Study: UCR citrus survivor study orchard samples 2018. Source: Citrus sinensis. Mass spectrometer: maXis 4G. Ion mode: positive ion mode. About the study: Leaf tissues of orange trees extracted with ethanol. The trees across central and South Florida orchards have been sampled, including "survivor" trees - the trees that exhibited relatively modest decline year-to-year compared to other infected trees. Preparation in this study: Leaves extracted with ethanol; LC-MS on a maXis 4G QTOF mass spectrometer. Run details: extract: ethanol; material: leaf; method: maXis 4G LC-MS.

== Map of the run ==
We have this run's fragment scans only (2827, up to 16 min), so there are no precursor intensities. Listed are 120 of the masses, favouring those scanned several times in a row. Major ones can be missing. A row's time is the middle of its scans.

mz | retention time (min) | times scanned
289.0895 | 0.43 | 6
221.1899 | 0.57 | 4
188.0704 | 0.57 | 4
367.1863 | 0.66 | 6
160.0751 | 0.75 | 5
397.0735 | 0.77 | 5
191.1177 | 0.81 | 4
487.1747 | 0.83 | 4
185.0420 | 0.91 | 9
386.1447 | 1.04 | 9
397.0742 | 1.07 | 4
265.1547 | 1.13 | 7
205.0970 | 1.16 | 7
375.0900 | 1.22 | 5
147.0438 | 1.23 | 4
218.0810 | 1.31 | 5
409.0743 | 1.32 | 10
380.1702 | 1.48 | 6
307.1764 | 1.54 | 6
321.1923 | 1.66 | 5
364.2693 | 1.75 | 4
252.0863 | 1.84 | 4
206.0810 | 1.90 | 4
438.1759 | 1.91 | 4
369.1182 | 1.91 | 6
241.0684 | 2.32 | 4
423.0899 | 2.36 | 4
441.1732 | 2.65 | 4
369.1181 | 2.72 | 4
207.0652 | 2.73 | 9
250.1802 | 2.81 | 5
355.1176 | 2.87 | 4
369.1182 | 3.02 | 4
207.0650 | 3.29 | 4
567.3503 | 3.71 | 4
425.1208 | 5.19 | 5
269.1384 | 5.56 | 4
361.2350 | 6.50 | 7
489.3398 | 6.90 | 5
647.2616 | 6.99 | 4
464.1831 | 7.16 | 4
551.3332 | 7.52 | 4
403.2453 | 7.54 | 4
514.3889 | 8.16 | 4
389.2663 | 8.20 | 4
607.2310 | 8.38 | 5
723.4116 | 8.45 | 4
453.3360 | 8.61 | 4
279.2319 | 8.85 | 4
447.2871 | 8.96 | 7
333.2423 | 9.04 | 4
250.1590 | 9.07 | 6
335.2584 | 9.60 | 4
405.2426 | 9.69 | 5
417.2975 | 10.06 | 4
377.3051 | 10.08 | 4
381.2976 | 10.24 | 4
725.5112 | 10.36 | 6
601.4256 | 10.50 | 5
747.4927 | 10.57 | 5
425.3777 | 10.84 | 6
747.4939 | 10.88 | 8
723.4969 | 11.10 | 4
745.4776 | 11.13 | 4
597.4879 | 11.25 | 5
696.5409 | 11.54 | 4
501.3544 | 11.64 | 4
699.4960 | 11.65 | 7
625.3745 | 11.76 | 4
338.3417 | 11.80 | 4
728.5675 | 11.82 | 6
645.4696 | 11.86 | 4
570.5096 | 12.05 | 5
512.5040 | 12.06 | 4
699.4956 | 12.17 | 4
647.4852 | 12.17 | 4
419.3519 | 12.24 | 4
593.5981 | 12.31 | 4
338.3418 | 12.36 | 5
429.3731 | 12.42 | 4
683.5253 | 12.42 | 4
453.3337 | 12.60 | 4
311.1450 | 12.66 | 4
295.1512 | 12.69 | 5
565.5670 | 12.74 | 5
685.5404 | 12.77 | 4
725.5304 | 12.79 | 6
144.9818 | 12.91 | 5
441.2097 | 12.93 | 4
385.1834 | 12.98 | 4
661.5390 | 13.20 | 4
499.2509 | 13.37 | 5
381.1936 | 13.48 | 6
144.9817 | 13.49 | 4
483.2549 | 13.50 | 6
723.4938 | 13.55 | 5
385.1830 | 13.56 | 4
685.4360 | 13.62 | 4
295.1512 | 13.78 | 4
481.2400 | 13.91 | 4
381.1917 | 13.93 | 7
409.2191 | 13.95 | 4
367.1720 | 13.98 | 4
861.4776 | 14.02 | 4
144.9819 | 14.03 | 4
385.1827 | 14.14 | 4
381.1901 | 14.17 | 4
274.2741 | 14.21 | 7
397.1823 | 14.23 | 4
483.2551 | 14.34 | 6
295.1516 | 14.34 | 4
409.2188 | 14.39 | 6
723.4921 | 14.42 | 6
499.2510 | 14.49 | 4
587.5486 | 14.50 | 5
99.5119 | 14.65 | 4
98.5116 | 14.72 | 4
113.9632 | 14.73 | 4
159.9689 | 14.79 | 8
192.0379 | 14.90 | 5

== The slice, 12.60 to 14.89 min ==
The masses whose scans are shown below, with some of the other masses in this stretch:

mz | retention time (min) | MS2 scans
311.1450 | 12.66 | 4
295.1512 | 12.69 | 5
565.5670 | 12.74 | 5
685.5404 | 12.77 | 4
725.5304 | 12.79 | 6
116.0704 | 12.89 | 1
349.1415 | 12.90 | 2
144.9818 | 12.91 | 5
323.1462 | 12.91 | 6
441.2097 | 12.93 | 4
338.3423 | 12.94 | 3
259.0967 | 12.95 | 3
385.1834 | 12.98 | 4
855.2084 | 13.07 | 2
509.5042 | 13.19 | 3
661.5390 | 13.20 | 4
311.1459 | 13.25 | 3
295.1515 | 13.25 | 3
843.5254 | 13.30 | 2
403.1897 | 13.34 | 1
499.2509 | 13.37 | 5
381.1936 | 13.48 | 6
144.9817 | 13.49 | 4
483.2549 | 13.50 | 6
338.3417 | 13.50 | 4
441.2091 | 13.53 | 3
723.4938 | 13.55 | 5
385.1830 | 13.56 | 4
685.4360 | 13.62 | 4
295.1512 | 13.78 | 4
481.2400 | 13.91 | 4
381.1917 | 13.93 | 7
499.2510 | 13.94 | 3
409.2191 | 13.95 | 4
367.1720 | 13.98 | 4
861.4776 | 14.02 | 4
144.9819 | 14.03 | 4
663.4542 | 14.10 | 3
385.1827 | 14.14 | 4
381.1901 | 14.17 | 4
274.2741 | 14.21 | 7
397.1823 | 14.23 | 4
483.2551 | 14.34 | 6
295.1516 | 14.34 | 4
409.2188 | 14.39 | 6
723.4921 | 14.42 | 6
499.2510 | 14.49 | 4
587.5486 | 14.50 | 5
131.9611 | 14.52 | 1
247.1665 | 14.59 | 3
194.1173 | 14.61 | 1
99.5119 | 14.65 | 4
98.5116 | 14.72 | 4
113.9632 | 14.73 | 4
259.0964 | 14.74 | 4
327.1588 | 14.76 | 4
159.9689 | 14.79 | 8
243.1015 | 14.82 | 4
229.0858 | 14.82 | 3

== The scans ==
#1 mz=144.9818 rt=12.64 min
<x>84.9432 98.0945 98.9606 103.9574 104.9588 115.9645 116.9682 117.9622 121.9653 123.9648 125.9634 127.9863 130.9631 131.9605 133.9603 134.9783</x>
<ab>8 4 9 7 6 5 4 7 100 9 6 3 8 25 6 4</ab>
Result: Likely inorganic or metal-containing ion.

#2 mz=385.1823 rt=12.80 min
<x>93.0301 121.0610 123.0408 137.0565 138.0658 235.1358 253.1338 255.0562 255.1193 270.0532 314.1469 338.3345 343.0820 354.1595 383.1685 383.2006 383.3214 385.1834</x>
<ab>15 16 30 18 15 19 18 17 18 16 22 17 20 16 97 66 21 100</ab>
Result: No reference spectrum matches. No confident formula. By mass alone: 138.0658 C6H8N3O+.

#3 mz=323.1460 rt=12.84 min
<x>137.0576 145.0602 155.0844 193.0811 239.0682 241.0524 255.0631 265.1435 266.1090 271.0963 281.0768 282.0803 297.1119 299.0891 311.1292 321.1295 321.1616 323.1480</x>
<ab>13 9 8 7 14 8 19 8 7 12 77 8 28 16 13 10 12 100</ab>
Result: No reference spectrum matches. No confident formula. By mass alone: 155.0844 C12H11+, 145.0602 C5H9N2O3+.

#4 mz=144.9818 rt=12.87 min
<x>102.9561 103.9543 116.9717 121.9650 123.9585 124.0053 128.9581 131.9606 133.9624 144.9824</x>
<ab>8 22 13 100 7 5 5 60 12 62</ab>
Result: Likely inorganic or metal-containing ion.

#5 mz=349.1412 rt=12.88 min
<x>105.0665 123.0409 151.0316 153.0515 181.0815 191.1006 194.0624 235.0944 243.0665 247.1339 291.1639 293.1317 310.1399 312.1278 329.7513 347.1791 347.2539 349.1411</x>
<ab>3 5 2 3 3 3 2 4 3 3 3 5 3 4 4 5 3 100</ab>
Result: Ion formula probably C20H22NaO4+. This scan alone may not settle the call.

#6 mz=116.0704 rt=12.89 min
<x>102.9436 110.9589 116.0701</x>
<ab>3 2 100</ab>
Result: Ion formula C5H10NO2+; adduct and structure open. This scan alone may not settle the call.

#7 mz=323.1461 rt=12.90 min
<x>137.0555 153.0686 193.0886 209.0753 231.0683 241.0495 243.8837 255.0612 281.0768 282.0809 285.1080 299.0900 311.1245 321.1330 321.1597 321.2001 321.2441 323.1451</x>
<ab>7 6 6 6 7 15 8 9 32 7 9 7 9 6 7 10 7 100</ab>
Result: Ion formula probably C15H24NaO6+. The call may need more than this one scan.

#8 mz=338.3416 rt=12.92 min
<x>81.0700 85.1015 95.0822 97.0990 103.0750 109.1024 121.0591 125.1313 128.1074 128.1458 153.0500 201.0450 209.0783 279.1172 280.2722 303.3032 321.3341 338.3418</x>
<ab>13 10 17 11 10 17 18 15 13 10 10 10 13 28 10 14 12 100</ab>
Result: Ion formula probably C22H44NO+.

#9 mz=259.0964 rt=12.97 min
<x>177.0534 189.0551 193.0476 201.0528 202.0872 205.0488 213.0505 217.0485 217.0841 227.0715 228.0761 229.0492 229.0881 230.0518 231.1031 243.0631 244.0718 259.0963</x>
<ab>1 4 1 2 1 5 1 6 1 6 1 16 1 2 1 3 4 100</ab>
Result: Ion C15H15O4+, likely [M+H]+ of C15H14O4; structure open. Class: Coumarins and derivatives.
Peaks:
259.0963 C15H15O4+ precursor
244.0718 C14H12O4+•
229.0492 C13H9O4+
217.0841 C13H13O3+
217.0485 C12H9O4+
205.0488 C11H9O4+
177.0534 C10H9O3+
Candidates for C15H14O4 [M+H]+, with the chance of each:
24% Xanthoxyletin, COc1c2c(cc3oc(=O)ccc13)OC(C)(C)C=C2
7% 5-Methoxyseselin, COc1cc2c(c3oc(=O)ccc13)C=CC(C)(C)O2
69% none of these

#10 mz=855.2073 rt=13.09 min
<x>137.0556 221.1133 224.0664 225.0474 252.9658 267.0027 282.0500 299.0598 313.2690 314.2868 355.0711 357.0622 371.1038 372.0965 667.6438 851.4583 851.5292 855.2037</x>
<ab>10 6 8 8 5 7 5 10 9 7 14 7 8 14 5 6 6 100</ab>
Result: Likely siloxane background ion. This scan alone may not settle the call.

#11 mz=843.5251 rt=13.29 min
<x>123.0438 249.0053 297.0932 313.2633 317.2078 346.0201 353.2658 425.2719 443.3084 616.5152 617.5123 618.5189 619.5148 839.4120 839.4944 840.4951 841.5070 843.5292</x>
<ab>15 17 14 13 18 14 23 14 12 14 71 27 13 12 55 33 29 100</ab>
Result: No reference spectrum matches. No confident formula. By mass alone: 123.0438 C7H7O2+.

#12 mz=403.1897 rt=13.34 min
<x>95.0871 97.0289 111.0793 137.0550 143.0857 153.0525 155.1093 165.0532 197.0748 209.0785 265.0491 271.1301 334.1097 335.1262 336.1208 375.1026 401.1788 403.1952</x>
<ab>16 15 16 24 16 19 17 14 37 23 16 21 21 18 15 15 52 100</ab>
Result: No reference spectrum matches. No confident formula. Losses from the precursor: C5H8 to 335.1262. By mass alone: 143.0857 C11H11+.

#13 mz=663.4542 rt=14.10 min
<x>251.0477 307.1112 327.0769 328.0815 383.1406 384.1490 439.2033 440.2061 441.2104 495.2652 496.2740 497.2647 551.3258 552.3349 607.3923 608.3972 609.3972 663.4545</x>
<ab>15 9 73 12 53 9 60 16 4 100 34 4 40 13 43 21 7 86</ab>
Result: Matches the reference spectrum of Tris(2,4-di-tert-butylphenyl)phosphate. Formula C42H63O4P, ion [M+H]+, structure c1(C(C)(C)C)ccc(OP(=O)(Oc2ccc(C(C)(C)C)cc2C(C)(C)C)Oc2ccc(C(C)(C)C)cc2C(C)(C)C)c(C(C)(C)C)c1. Compound class: Organic acids and derivatives / Organic phosphoric acids and derivatives.
Peaks:
663.4545 C42H64O4P+ precursor
552.3349 C34H49O4P+•
551.3258 C34H48O4P+
496.2740 C30H41O4P+•
495.2652 C30H40O4P+
439.2033 C26H32O4P+
383.1406 C22H24O4P+
327.0769 C18H16O4P+

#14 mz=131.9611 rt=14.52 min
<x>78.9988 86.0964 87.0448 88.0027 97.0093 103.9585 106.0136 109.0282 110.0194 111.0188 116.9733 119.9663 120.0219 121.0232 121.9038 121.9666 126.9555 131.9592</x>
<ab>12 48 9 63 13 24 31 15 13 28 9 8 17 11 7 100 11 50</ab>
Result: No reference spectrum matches. No confident formula.

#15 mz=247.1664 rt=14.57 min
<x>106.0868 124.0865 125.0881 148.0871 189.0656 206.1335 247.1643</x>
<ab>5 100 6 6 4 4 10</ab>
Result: Ion formula C12H19N6+; adduct and structure open.
Peaks:
247.1643 C12H19N6+ precursor
148.0871 C8H10N3+
124.0865 C6H10N3+

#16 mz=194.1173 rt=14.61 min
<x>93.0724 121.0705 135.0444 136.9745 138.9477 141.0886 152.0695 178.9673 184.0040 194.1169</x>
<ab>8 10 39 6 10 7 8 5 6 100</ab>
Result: Ion C11H16NO2+, likely [M+H]+ of C11H15NO2; structure open.

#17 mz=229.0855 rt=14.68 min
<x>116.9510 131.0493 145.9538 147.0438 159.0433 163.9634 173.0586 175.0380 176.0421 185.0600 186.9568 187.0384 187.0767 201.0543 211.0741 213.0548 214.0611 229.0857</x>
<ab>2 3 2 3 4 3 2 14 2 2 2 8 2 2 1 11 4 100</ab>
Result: Ion C14H13O3+, likely [M+H]+ of C14H12O3; structure open.
Peaks:
229.0857 C14H13O3+ precursor
213.0548 C13H9O3+
211.0741 C14H11O2+
201.0543 C12H9O3+
187.0384 C11H7O3+
185.0600 C12H9O2+
175.0380 C10H7O3+
173.0586 C11H9O2+
159.0433 C10H7O2+
147.0438 C9H7O2+
131.0493 C9H7O+
Candidates for C14H12O3 [M+H]+, with the chance of each:
19% Seselin, CC1(C)C=Cc2c(ccc3ccc(=O)oc23)O1
11% Xanthyletin, CC1(C)C=Cc2cc3ccc(=O)oc3cc2O1
70% none of these

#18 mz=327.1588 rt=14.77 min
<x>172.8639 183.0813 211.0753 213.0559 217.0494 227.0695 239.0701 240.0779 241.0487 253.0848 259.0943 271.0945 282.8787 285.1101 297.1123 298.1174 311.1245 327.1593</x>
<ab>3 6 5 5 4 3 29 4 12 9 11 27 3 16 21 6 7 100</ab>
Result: Ion formula C20H23O4+; adduct and structure open.
Peaks:
327.1593 C20H23O4+ precursor
297.1123 C18H17O4+
285.1101 C17H17O4+
271.0945 C16H15O4+
253.0848 C16H13O3+
241.0487 C14H9O4+
240.0779 C15H12O3+•
239.0701 C15H11O3+
227.0695 C14H11O3+
217.0494 C12H9O4+
211.0753 C14H11O2+

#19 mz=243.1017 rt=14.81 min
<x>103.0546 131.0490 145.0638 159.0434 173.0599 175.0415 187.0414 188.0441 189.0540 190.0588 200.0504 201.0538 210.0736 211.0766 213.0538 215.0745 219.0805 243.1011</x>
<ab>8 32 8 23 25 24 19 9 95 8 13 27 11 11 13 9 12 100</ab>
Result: Ion formula C15H15O3+; adduct and structure open. Class: Coumarins and derivatives.
Peaks:
243.1011 C15H15O3+ precursor
213.0538 C13H9O3+
201.0538 C12H9O3+
189.0540 C11H9O3+
173.0599 C11H9O2+
159.0434 C10H7O2+
145.0638 C10H9O+
131.0490 C9H7O+
103.0546 C8H7+

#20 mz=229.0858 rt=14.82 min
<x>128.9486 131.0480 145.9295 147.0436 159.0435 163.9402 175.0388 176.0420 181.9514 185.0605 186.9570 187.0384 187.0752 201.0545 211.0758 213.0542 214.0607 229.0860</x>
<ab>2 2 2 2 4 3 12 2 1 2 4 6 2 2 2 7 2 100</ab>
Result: Ion C14H13O3+, likely [M+H]+ of C14H12O3; structure open.
Peaks:
229.0860 C14H13O3+ precursor
213.0542 C13H9O3+
201.0545 C12H9O3+
187.0752 C12H11O2+
187.0384 C11H7O3+
175.0388 C10H7O3+
159.0435 C10H7O2+
147.0436 C9H7O2+
131.0480 C9H7O+
Candidates for C14H12O3 [M+H]+, with the chance of each:
19% Seselin, CC1(C)C=Cc2c(ccc3ccc(=O)oc23)O1
11% Xanthyletin, CC1(C)C=Cc2cc3ccc(=O)oc3cc2O1
70% none of these

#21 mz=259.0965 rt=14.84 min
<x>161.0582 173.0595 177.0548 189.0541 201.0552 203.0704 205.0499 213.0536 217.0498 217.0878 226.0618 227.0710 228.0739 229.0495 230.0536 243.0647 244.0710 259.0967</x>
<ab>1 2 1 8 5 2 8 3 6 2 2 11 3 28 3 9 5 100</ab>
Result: Ion C15H15O4+, likely [M+H]+ of C15H14O4; structure open. Class: Coumarins and derivatives.
Peaks:
259.0967 C15H15O4+ precursor
244.0710 C14H12O4+•
243.0647 C14H11O4+
229.0495 C13H9O4+
213.0536 C13H9O3+
203.0704 C12H11O3+
189.0541 C11H9O3+
177.0548 C10H9O3+
173.0595 C11H9O2+
161.0582 C10H9O2+
Candidates for C15H14O4 [M+H]+, with the chance of each:
24% Xanthoxyletin, COc1c2c(cc3oc(=O)ccc13)OC(C)(C)C=C2
7% 5-Methoxyseselin, COc1cc2c(c3oc(=O)ccc13)C=CC(C)(C)O2
69% none of these

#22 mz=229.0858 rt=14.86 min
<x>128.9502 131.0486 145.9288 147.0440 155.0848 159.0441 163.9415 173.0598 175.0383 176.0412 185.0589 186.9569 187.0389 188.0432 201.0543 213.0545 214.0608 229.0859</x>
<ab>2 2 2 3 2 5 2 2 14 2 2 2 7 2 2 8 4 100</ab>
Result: Ion formula C14H13O3+; adduct and structure open.
Peaks:
229.0859 C14H13O3+ precursor
214.0608 C13H10O3+•
213.0545 C13H9O3+
201.0543 C12H9O3+
187.0389 C11H7O3+
185.0589 C12H9O2+
175.0383 C10H7O3+
173.0598 C11H9O2+
159.0441 C10H7O2+
155.0848 C12H11+
147.0440 C9H7O2+
131.0486 C9H7O+

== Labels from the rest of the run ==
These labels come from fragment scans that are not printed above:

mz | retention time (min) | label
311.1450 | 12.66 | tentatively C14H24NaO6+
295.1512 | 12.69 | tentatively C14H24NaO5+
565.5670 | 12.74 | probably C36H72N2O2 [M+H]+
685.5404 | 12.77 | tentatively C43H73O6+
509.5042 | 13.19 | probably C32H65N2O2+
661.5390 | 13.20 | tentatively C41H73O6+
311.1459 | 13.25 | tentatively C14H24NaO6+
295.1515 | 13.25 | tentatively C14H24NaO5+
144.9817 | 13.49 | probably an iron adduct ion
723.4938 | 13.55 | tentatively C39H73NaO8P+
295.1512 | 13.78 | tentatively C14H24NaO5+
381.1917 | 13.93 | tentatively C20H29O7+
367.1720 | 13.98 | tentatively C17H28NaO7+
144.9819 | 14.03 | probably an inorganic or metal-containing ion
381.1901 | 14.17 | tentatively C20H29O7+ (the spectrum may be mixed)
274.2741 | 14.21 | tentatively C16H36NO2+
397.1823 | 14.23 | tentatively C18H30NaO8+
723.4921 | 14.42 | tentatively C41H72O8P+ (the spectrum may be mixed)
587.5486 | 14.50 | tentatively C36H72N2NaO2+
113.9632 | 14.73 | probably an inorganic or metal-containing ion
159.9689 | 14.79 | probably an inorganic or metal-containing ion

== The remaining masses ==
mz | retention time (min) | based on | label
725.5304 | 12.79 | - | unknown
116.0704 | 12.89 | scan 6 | probably C5H10NO2+
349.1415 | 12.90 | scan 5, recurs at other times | tentatively C20H22NaO4+ (perhaps background, or a peak's tail)
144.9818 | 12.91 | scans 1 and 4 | probably an inorganic or metal-containing ion
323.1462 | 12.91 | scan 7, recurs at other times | tentatively C15H24NaO6+ (perhaps background, or a peak's tail)
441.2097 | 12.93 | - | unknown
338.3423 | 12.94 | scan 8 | tentatively C22H44NO+
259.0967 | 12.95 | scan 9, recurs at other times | probably C15H14O4 [M+H]+ (perhaps background, or a peak's tail)
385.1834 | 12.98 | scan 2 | unknown
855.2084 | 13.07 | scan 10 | probably a siloxane background ion
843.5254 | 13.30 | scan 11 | unknown
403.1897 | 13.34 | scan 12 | unknown
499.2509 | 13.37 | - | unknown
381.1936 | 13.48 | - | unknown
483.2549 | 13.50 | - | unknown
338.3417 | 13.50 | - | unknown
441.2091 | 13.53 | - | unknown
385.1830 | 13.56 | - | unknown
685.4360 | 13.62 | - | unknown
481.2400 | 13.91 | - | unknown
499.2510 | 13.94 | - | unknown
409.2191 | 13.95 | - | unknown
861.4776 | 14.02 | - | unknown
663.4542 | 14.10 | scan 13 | putatively Tris(2,4-di-tert-butylphenyl)phosphate, C42H63O4P [M+H]+, usually a lab contaminant
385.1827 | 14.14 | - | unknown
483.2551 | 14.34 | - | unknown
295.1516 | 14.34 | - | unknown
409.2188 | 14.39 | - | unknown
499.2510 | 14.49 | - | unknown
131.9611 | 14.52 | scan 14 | unknown
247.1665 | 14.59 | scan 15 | C12H19N6+
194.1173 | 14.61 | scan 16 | probably C11H15NO2 [M+H]+
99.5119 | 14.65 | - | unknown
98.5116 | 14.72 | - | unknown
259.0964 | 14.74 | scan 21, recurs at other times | probably C15H14O4 [M+H]+ (perhaps background, or a peak's tail)
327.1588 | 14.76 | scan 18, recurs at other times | C20H23O4+ (perhaps background, or a peak's tail)
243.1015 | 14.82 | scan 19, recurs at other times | C15H15O3+ (perhaps background, or a peak's tail)
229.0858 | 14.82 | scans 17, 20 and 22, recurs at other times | probably C14H12O3 [M+H]+ (perhaps background, or a peak's tail)